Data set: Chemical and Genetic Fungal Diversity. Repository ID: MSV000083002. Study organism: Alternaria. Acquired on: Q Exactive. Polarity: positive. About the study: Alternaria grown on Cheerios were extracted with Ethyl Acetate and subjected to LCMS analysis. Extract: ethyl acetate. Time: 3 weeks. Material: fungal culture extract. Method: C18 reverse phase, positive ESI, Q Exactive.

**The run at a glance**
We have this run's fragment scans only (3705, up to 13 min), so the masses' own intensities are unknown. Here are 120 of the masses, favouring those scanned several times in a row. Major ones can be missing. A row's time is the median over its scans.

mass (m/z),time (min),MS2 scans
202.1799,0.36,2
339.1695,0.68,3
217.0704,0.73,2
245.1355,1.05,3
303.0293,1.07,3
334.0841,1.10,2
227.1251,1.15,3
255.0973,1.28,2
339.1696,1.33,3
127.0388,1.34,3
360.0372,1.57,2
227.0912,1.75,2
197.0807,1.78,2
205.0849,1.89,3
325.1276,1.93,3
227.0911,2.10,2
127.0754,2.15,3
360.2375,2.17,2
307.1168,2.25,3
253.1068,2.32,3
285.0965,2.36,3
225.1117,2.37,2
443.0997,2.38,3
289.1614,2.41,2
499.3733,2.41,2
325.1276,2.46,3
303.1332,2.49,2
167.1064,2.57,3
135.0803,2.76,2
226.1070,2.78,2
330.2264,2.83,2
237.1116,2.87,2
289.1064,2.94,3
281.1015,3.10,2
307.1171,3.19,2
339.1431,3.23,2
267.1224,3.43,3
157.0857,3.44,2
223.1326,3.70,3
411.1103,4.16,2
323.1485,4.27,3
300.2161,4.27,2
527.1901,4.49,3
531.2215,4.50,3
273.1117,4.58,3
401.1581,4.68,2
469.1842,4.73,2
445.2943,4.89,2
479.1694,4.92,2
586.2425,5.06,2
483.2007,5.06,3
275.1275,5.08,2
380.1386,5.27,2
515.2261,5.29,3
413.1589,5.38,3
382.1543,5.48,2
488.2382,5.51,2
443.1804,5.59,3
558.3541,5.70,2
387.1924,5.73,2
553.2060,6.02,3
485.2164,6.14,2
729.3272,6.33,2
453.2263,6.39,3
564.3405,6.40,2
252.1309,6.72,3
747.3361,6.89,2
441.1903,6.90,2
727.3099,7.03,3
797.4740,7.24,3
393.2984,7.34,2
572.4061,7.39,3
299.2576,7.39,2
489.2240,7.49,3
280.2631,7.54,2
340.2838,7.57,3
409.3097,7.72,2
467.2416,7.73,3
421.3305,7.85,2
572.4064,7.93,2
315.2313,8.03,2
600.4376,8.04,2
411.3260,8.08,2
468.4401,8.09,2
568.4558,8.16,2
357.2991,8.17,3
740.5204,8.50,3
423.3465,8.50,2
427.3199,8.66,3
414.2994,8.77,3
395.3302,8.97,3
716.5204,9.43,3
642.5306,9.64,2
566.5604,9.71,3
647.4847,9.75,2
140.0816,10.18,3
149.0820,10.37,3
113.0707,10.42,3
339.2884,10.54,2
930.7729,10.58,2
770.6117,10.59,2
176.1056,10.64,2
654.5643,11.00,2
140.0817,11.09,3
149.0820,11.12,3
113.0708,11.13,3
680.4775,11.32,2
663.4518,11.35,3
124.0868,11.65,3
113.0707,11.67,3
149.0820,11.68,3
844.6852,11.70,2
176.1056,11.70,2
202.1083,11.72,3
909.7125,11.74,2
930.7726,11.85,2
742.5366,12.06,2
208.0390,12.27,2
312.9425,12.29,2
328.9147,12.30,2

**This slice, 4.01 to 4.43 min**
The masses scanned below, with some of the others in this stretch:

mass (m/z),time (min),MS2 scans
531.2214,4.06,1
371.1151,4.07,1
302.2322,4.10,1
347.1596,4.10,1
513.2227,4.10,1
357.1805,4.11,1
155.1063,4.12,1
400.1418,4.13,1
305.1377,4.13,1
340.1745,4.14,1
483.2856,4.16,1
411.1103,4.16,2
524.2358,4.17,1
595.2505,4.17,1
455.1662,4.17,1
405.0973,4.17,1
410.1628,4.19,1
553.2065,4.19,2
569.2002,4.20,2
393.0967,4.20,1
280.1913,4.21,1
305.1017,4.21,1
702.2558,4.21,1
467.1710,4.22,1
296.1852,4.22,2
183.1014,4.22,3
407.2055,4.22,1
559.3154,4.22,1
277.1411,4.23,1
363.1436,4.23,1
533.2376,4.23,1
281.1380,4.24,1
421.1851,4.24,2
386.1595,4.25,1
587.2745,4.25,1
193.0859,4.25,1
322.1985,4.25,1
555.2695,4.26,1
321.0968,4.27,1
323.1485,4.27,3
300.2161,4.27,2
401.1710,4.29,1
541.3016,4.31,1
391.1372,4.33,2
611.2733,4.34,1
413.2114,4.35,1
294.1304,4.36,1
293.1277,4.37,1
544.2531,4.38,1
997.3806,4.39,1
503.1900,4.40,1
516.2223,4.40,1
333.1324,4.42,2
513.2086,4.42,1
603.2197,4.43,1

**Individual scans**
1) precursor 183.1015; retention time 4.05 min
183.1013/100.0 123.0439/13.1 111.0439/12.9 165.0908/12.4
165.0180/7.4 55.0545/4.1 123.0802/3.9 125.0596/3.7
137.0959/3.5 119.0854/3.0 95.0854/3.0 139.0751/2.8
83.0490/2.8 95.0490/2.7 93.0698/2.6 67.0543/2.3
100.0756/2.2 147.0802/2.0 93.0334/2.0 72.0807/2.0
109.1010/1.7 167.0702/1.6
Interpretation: Composition C10H15O3+; not identified further. Estimated probability 1.00.
Annotated peaks: 183.1013 C10H15O3+ precursor; 167.0702 C9H11O3+ loss of CH4; 165.0908 C10H13O2+ loss of H2O; 147.0802 C10H11O+ loss of 2 H2O; 139.0751 C8H11O2+ loss of C2H4O; 137.0959 C9H13O+ loss of CH2O2; 125.0596 C7H9O2+ loss of C3H6O; 123.0802 C8H11O+ loss of C2H4O2; 123.0439 C7H7O2+ loss of C3H8O; 119.0854 C9H11+ loss of CH2O2 + H2O; 111.0439 C6H7O2+ loss of C4H8O; 109.1010 C8H13+ loss of C2H2O3; 95.0854 C7H11+ loss of C3H4O3; 95.0490 C6H7O+ loss of C4H8O2; 93.0698 C7H9+ loss of C3H6O3; 93.0334 C6H5O+ loss of C4H10O2; 83.0490 C5H7O+; 67.0543 C5H7+; 55.0545 C4H7+

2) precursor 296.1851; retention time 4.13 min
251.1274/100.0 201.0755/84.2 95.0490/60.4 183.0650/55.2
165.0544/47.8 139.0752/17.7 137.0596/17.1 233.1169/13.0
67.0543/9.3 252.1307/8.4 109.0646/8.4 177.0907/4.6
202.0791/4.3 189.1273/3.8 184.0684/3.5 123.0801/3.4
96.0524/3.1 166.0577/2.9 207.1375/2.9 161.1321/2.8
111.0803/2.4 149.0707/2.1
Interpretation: Likely formula C16H22O4 ([M+NH4]+, ion C16H26NO4+). Estimated probability 0.84.
Annotated peaks: 251.1274 C14H19O4+ loss of C2H7N; 233.1169 C14H17O3+; 183.0650 C9H11O4+; 177.0907 C11H13O2+; 165.0544 C9H9O3+; 139.0752 C8H11O2+; 137.0596 C8H9O2+; 109.0646 C7H9O+; 95.0490 C6H7O+; 67.0543 C5H7+

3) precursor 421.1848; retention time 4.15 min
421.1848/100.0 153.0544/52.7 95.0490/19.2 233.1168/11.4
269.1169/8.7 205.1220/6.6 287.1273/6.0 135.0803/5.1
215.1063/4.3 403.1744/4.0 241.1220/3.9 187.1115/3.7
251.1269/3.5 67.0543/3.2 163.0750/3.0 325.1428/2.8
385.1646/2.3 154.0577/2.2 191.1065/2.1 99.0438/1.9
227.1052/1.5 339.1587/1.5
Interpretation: Likely formula C22H28O8 ([M+H]+, ion C22H29O8+). Estimated probability 0.96.
Chance of each structure for C22H28O8 [M+H]+: Emerone A, Cc1oc(=O)c2c(c1C)OC1(C)C(O)C(=O)C3(O)C(C)(C)C(=O)CC3(O)C(C)C1C2 0.07; Aspertetranone C, Cc1oc(=O)c2c(c1C)OC1(C)C(C2)C(C)C2(O)CC(=O)C(C)(C)C(=O)C2(O)C1O 0.07; not listed 0.86
Annotated peaks: 421.1848 C22H29O8+ precursor; 403.1744 C22H27O7+ loss of H2O; 385.1646 C22H25O6+ loss of 2 H2O; 325.1428 C20H21O4+; 287.1273 C17H19O4+; 269.1169 C17H17O3+; 251.1269 C14H19O4+; 241.1220 C16H17O2+; 233.1168 C14H17O3+; 215.1063 C14H15O2+; 205.1220 C13H17O2+; 187.1115 C13H15O+; 163.0750 C10H11O2+; 153.0544 C8H9O3+; 135.0803 C9H11O+; 95.0490 C6H7O+; 67.0543 C5H7+

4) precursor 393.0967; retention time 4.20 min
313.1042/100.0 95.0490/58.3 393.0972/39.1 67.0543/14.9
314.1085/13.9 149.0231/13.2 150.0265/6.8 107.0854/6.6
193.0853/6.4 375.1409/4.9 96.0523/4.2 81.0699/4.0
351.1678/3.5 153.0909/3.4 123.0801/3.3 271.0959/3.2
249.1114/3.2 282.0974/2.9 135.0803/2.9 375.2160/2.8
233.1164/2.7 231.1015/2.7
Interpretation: Tentative composition C17H22NaO7S+. Estimated probability 0.51.
Annotated peaks: 393.0972 C17H22NaO7S+ precursor; 313.1042 C16H18NaO5+ loss of CH4O2S; 193.0853 C11H13O3+; 149.0231 C8H5O3+; 107.0854 C8H11+; 95.0490 C6H7O+; 81.0699 C6H9+; 67.0543 C5H7+

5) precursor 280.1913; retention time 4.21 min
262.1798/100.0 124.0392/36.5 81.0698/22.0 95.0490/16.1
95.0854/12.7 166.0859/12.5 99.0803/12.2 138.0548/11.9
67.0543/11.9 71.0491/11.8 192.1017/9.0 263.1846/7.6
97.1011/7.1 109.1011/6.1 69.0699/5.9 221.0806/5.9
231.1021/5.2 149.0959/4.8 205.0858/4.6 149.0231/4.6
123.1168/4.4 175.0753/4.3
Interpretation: Tentative composition C16H26NO3+. This scan alone may not settle the call. Estimated probability 0.66.
Chance of each structure for C16H25NO3 [M+H]+: deoxyakanthomycin, CC1CC(C)C(c2c(O)ccnc2O)C(C)C(C)(O)C1 0.30; not listed 0.70
Annotated peaks: 262.1798 C16H24NO2+ loss of H2O; 192.1017 C11H14NO2+ loss of C5H12O; 166.0859 C9H12NO2+; 149.0959 C10H13O+; 149.0231 C8H5O3+; 138.0548 C7H8NO2+; 124.0392 C6H6NO2+; 123.1168 C9H15+; 109.1011 C8H13+; 99.0803 C6H11O+; 97.1011 C7H13+; 95.0854 C7H11+; 95.0490 C6H7O+; 81.0698 C6H9+; 71.0491 C4H7O+; 69.0699 C5H9+; 67.0543 C5H7+

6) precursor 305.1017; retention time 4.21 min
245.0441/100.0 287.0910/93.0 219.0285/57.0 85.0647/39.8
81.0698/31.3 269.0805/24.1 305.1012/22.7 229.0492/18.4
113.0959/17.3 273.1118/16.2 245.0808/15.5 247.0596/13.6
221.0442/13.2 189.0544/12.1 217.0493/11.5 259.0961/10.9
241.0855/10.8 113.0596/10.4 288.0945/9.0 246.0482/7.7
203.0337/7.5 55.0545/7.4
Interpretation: Likely formula C16H16O6 ([M+H]+, ion C16H17O6+). Estimated probability 0.93.
Annotated peaks: 305.1012 C16H17O6+ precursor; 287.0910 C16H15O5+ loss of H2O; 269.0805 C16H13O4+ loss of 2 H2O; 259.0961 C15H15O4+ loss of CH2O2; 247.0596 C13H11O5+ loss of C3H6O; 245.0808 C14H13O4+ loss of C2H4O2; 245.0441 C13H9O5+ loss of C3H8O; 241.0855 C15H13O3+ loss of CH2O2 + H2O; 229.0492 C13H9O4+ loss of C3H8O2; 221.0442 C11H9O5+ loss of C5H8O; 219.0285 C11H7O5+ loss of C5H10O; 217.0493 C12H9O4+ loss of C4H8O2; 203.0337 C11H7O4+; 189.0544 C11H9O3+; 113.0596 C6H9O2+; 85.0647 C5H9O+; 81.0698 C6H9+; 55.0545 C4H7+

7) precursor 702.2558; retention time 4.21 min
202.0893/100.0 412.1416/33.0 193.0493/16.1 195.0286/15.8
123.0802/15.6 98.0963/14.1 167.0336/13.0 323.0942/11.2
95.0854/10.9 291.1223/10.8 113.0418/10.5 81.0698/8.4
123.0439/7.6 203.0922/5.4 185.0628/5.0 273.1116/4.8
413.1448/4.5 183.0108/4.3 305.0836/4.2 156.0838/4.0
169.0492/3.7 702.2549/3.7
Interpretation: By mass alone: 123.0802 C8H11O+, 123.0439 C7H7O2+, 98.0963 C6H12N+, 95.0854 C7H11+, 81.0698 C6H9+. No formula scored well. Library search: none.

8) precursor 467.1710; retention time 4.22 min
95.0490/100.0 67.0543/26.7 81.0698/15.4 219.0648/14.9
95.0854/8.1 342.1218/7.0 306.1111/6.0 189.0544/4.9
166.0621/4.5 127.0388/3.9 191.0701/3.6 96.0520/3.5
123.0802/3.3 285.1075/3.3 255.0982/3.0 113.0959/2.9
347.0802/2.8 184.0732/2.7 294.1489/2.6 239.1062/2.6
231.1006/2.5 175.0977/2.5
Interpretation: By mass alone: 95.0854 C7H11+, 95.0490 C6H7O+, 81.0698 C6H9+, 67.0543 C5H7+. No formula scored well. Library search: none.

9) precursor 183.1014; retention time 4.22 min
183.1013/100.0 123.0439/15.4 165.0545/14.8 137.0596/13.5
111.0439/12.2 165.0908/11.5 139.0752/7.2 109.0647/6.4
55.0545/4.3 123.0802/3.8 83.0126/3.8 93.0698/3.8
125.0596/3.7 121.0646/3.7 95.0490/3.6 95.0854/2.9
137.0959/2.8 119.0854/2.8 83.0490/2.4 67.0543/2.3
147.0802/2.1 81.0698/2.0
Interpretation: Likely formula C10H14O3 ([M+H]+, ion C10H15O3+). Estimated probability 0.93.
Chance of each structure for C10H14O3 [M+H]+: CC1CC(O)C2=C(CCCC2=O)O1 (in silico) 0.05; CC1CCC2=C(O1)C(O)CCC2=O (in silico) 0.04; CCC1CC(O)OC2=C1C(=O)CC2 0.03; not listed 0.88
Annotated peaks: 183.1013 C10H15O3+ precursor; 165.0908 C10H13O2+ loss of H2O; 147.0802 C10H11O+ loss of 2 H2O; 139.0752 C8H11O2+ loss of C2H4O; 137.0959 C9H13O+ loss of CH2O2; 137.0596 C8H9O2+ loss of C2H6O; 125.0596 C7H9O2+ loss of C3H6O; 123.0802 C8H11O+ loss of C2H4O2; 123.0439 C7H7O2+ loss of C3H8O; 121.0646 C8H9O+ loss of C2H6O2; 119.0854 C9H11+ loss of CH2O2 + H2O; 111.0439 C6H7O2+ loss of C4H8O; 109.0647 C7H9O+ loss of C3H6O2; 95.0854 C7H11+ loss of C3H4O3; 95.0490 C6H7O+ loss of C4H8O2; 93.0698 C7H9+ loss of C3H6O3; 83.0490 C5H7O+; 83.0126 C4H3O2+; 81.0698 C6H9+; 67.0543 C5H7+; 55.0545 C4H7+

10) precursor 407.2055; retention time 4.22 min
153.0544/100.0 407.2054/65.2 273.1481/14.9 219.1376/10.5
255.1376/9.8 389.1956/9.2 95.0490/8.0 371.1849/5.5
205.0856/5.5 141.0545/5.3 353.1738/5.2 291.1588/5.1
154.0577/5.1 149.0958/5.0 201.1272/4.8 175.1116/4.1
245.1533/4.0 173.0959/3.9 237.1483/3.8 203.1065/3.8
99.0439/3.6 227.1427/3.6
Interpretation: Likely formula C22H30O7 ([M+H]+, ion C22H31O7+). Estimated probability 0.94.
Annotated peaks: 407.2054 C22H31O7+ precursor; 389.1956 C22H29O6+ loss of H2O; 371.1849 C22H27O5+ loss of 2 H2O; 353.1738 C22H25O4+ loss of 3 H2O; 291.1588 C17H23O4+; 273.1481 C17H21O3+; 255.1376 C17H19O2+; 245.1533 C16H21O2+; 219.1376 C14H19O2+; 205.0856 C12H13O3+; 201.1272 C14H17O+; 175.1116 C12H15O+; 153.0544 C8H9O3+; 149.0958 C10H13O+; 141.0545 C7H9O3+; 95.0490 C6H7O+

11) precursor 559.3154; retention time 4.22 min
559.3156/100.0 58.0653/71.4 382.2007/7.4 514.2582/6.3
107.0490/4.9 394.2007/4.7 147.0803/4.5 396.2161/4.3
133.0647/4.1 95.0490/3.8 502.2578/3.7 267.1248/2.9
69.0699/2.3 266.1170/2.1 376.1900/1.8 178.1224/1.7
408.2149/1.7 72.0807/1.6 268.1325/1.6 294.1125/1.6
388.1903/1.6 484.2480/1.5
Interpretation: Tentative composition C34H43N2O5+. Estimated probability 0.72.
Annotated peaks: 559.3156 C34H43N2O5+ precursor; 514.2582 C32H36NO5+ loss of C2H7N; 502.2578 C31H36NO5+ loss of C3H7N; 396.2161 C24H30NO4+; 394.2007 C24H28NO4+; 382.2007 C23H28NO4+; 147.0803 C10H11O+; 133.0647 C9H9O+; 107.0490 C7H7O+; 95.0490 C6H7O+; 58.0653 C3H8N+

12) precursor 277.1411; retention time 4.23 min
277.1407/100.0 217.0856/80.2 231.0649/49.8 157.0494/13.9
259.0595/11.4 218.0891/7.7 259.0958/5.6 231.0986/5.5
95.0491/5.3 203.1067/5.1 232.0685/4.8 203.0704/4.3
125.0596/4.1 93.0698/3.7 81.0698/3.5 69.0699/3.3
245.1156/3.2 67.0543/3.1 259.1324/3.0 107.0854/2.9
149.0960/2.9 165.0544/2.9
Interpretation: Tentative composition C14H22NaO4+. Another ion of the same compound would help confirm this.

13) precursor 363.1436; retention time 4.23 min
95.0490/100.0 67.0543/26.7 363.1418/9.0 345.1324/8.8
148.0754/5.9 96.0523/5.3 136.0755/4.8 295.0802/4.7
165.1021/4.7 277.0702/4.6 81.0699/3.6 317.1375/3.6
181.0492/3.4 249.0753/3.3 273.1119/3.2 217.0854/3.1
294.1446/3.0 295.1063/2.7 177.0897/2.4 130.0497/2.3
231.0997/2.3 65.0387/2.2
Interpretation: Likely formula C19H22O7 ([M+H]+, ion C19H23O7+). Estimated probability 0.92.
Annotated peaks: 363.1418 C19H23O7+ precursor; 345.1324 C19H21O6+ loss of H2O; 295.0802 C14H15O7+ loss of C5H8; 277.0702 C14H13O6+ loss of C5H10O; 95.0490 C6H7O+; 67.0543 C5H7+

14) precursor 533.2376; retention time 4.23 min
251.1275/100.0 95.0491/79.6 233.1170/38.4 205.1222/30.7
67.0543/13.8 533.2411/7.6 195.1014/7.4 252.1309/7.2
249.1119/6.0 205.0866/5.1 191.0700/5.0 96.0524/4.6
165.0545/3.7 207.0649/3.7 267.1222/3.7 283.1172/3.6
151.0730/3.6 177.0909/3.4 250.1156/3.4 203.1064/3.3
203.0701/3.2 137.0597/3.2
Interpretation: Composition C28H37O10+; not identified further. Estimated probability 1.00.
Annotated peaks: 533.2411 C28H37O10+ precursor; 251.1275 C14H19O4+; 249.1119 C14H17O4+; 233.1170 C14H17O3+; 205.1222 C13H17O2+; 205.0866 C12H13O3+; 195.1014 C11H15O3+; 191.0700 C11H11O3+; 95.0491 C6H7O+; 67.0543 C5H7+

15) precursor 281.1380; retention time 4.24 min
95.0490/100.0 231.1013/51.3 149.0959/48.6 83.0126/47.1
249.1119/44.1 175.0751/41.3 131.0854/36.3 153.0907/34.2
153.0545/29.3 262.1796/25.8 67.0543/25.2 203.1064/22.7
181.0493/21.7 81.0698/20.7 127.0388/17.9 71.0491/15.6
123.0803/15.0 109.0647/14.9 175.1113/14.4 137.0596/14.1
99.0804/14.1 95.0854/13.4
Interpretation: Likely formula C15H20O5 ([M+H]+, ion C15H21O5+). Estimated probability 0.95.
Annotated peaks: 249.1119 C14H17O4+ loss of CH4O; 231.1013 C14H15O3+; 203.1064 C13H15O2+ loss of C2H6O3; 181.0493 C9H9O4+; 175.1113 C12H15O+; 175.0751 C11H11O2+; 153.0907 C9H13O2+; 153.0545 C8H9O3+; 149.0959 C10H13O+; 137.0596 C8H9O2+; 131.0854 C10H11+; 127.0388 C6H7O3+; 123.0803 C8H11O+; 109.0647 C7H9O+; 99.0804 C6H11O+; 95.0854 C7H11+; 95.0490 C6H7O+; 83.0126 C4H3O2+; 81.0698 C6H9+; 71.0491 C4H7O+; 67.0543 C5H7+

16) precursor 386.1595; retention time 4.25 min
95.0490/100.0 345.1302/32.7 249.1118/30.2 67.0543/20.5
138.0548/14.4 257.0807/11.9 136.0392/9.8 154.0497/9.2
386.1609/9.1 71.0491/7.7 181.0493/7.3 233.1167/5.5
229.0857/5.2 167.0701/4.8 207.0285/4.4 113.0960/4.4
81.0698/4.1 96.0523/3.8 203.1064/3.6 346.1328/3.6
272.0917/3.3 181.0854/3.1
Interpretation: Composition C21H24NO6+; not identified further. Estimated probability 0.98.
Annotated peaks: 386.1609 C21H24NO6+ precursor; 257.0807 C15H13O4+; 249.1118 C14H17O4+; 233.1167 C14H17O3+; 229.0857 C14H13O3+; 207.0285 C10H7O5+; 181.0493 C9H9O4+; 167.0701 C9H11O3+; 154.0497 C7H8NO3+; 138.0548 C7H8NO2+; 136.0392 C7H6NO2+; 113.0960 C7H13O+; 95.0490 C6H7O+; 81.0698 C6H9+; 71.0491 C4H7O+; 67.0543 C5H7+

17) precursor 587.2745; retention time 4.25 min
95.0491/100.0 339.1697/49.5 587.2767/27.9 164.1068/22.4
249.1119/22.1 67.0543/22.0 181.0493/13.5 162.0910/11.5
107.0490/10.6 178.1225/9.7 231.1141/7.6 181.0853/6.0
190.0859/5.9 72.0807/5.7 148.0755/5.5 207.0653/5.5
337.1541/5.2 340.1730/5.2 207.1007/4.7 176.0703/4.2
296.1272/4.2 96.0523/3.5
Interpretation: Tentative composition C34H39N2O7+. Estimated probability 0.75.
Annotated peaks: 587.2767 C34H39N2O7+ precursor; 339.1697 C20H23N2O3+; 337.1541 C20H21N2O3+; 296.1272 C18H18NO3+; 249.1119 C14H17O4+; 207.1007 C12H15O3+; 207.0653 C11H11O4+; 190.0859 C11H12NO2+; 181.0853 C10H13O3+; 181.0493 C9H9O4+; 178.1225 C11H16NO+; 176.0703 C10H10NO2+; 164.1068 C10H14NO+; 162.0910 C10H12NO+; 148.0755 C9H10NO+; 107.0490 C7H7O+; 95.0491 C6H7O+; 72.0807 C4H10N+; 67.0543 C5H7+

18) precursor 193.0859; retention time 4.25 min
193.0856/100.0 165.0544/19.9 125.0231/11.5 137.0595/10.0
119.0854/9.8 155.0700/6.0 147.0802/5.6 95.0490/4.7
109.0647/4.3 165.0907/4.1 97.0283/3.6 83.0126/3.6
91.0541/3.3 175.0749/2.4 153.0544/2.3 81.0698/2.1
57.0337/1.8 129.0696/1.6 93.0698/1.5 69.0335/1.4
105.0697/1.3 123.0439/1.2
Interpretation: Composition C11H13O3+; not identified further. Estimated probability 1.00.
Annotated peaks: 193.0856 C11H13O3+ precursor; 175.0749 C11H11O2+ loss of H2O; 165.0907 C10H13O2+ loss of CO; 165.0544 C9H9O3+ loss of C2H4; 155.0700 C8H11O3+ loss of C3H2; 153.0544 C8H9O3+ loss of C3H4; 147.0802 C10H11O+ loss of CH2O2; 137.0595 C8H9O2+ loss of C3H4O; 129.0696 C10H9+ loss of CH2O2 + H2O; 125.0231 C6H5O3+ loss of C5H8; 123.0439 C7H7O2+ loss of C4H6O; 119.0854 C9H11+ loss of C2H2O3; 109.0647 C7H9O+ loss of C4H4O2; 105.0697 C8H9+ loss of C3H4O3; 97.0283 C5H5O2+ loss of C6H8O; 95.0490 C6H7O+ loss of C5H6O2; 93.0698 C7H9+; 91.0541 C7H7+; 83.0126 C4H3O2+; 81.0698 C6H9+; 69.0335 C4H5O+; 57.0337 C3H5O+

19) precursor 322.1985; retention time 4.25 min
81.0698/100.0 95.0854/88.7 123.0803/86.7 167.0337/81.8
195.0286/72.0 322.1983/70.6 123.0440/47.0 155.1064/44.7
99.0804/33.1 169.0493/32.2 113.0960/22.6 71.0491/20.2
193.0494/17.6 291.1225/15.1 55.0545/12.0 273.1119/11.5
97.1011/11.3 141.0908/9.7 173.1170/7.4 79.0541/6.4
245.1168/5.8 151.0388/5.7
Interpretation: Composition C16H29NNaO4+; not identified further. Another ion of the same compound would help confirm this. Estimated probability 0.94.
Annotated peaks: 322.1983 C16H29NNaO4+ precursor; 173.1170 C9H17O3+; 169.0493 C8H9O4+; 155.1064 C9H15O2+; 151.0388 C8H7O3+; 141.0908 C8H13O2+; 123.0803 C8H11O+; 123.0440 C7H7O2+; 113.0960 C7H13O+; 99.0804 C6H11O+; 97.1011 C7H13+; 95.0854 C7H11+; 81.0698 C6H9+; 79.0541 C6H7+; 71.0491 C4H7O+; 55.0545 C4H7+

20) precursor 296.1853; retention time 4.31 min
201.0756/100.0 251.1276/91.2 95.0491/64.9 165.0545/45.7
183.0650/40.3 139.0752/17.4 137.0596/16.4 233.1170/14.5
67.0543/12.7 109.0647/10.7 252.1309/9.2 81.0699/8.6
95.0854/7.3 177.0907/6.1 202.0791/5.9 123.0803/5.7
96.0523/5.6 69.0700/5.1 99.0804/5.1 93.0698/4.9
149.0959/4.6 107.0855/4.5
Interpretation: Likely formula C16H22O4 ([M+NH4]+, ion C16H26NO4+). Estimated probability 0.84.
Annotated peaks: 251.1276 C14H19O4+ loss of C2H7N; 233.1170 C14H17O3+; 183.0650 C9H11O4+; 177.0907 C11H13O2+; 165.0545 C9H9O3+; 149.0959 C10H13O+; 139.0752 C8H11O2+; 137.0596 C8H9O2+; 123.0803 C8H11O+; 109.0647 C7H9O+; 107.0855 C8H11+; 99.0804 C6H11O+; 95.0854 C7H11+; 95.0491 C6H7O+; 93.0698 C7H9+; 81.0699 C6H9+; 69.0700 C5H9+; 67.0543 C5H7+

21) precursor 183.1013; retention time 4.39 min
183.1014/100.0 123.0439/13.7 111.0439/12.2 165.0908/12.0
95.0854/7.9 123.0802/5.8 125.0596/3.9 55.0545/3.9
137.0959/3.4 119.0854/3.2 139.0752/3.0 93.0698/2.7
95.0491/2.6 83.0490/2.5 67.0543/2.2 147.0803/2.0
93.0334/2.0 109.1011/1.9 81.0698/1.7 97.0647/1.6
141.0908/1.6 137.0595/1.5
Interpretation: Composition C10H15O3+; not identified further. Estimated probability 1.00.
Annotated peaks: 183.1014 C10H15O3+ precursor; 165.0908 C10H13O2+ loss of H2O; 147.0803 C10H11O+ loss of 2 H2O; 141.0908 C8H13O2+ loss of C2H2O; 139.0752 C8H11O2+ loss of C2H4O; 137.0959 C9H13O+ loss of CH2O2; 137.0595 C8H9O2+ loss of C2H6O; 125.0596 C7H9O2+ loss of C3H6O; 123.0802 C8H11O+ loss of C2H4O2; 123.0439 C7H7O2+ loss of C3H8O; 119.0854 C9H11+ loss of CH2O2 + H2O; 111.0439 C6H7O2+ loss of C4H8O; 109.1011 C8H13+ loss of C2H2O3; 97.0647 C6H9O+ loss of C4H6O2; 95.0854 C7H11+ loss of C3H4O3; 95.0491 C6H7O+ loss of C4H8O2; 93.0698 C7H9+ loss of C3H6O3; 93.0334 C6H5O+ loss of C4H10O2; 83.0490 C5H7O+; 81.0698 C6H9+; 67.0543 C5H7+; 55.0545 C4H7+

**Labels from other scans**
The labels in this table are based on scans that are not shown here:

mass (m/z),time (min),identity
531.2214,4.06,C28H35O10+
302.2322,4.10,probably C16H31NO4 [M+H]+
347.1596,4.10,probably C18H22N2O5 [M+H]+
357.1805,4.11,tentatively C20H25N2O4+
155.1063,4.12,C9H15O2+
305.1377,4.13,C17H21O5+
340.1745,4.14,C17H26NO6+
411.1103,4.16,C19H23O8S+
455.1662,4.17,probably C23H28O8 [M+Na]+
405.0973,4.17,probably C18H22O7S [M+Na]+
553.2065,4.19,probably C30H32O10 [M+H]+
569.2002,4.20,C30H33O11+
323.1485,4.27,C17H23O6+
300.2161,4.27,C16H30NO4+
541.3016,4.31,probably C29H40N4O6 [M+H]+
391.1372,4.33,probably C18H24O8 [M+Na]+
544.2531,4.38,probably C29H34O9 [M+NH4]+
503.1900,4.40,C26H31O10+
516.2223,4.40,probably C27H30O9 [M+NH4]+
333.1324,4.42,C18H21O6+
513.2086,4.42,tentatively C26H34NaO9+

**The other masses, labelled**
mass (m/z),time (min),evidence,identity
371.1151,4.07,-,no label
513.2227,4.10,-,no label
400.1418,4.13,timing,probably [M+NH4]+ of the molecule that gives 405.0973 (C18H22O7S)
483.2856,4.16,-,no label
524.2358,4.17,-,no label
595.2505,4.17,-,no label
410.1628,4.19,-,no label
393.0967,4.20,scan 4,tentatively C17H22NaO7S+
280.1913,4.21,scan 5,tentatively C16H26NO3+
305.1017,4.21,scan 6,probably C16H16O6 [M+H]+
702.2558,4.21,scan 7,no label
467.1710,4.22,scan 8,no label
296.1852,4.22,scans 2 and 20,probably C16H22O4 [M+NH4]+
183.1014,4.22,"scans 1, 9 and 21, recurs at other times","probably C10H14O3 [M+H]+ (perhaps background, or a peak's tail)"
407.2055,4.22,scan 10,probably C22H30O7 [M+H]+
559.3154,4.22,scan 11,tentatively C34H43N2O5+
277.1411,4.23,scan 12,tentatively C14H22NaO4+
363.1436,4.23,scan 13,probably C19H22O7 [M+H]+
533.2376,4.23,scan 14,C28H37O10+
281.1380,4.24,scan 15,probably C15H20O5 [M+H]+
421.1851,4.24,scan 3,probably C22H28O8 [M+H]+
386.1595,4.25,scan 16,C21H24NO6+
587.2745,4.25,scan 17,tentatively C34H39N2O7+
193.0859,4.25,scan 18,C11H13O3+
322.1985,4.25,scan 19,probably C16H29NNaO4+
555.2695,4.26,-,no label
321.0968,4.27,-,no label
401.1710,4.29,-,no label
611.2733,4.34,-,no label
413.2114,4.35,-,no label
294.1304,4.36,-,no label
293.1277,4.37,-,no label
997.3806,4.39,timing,probably [2M+H]+ of the molecule that gives 516.2223 (C27H30O9)
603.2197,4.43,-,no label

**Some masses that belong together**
- At 4.17 min, 2 masses probably come from one molecule, C18H22O7S: 405.0973 [M+Na]+ and 400.1418 [M+NH4]+.
- At 4.40 min, 2 masses probably come from one molecule, C27H30O9: 516.2223 [M+NH4]+ and 997.3806 [2M+H]+.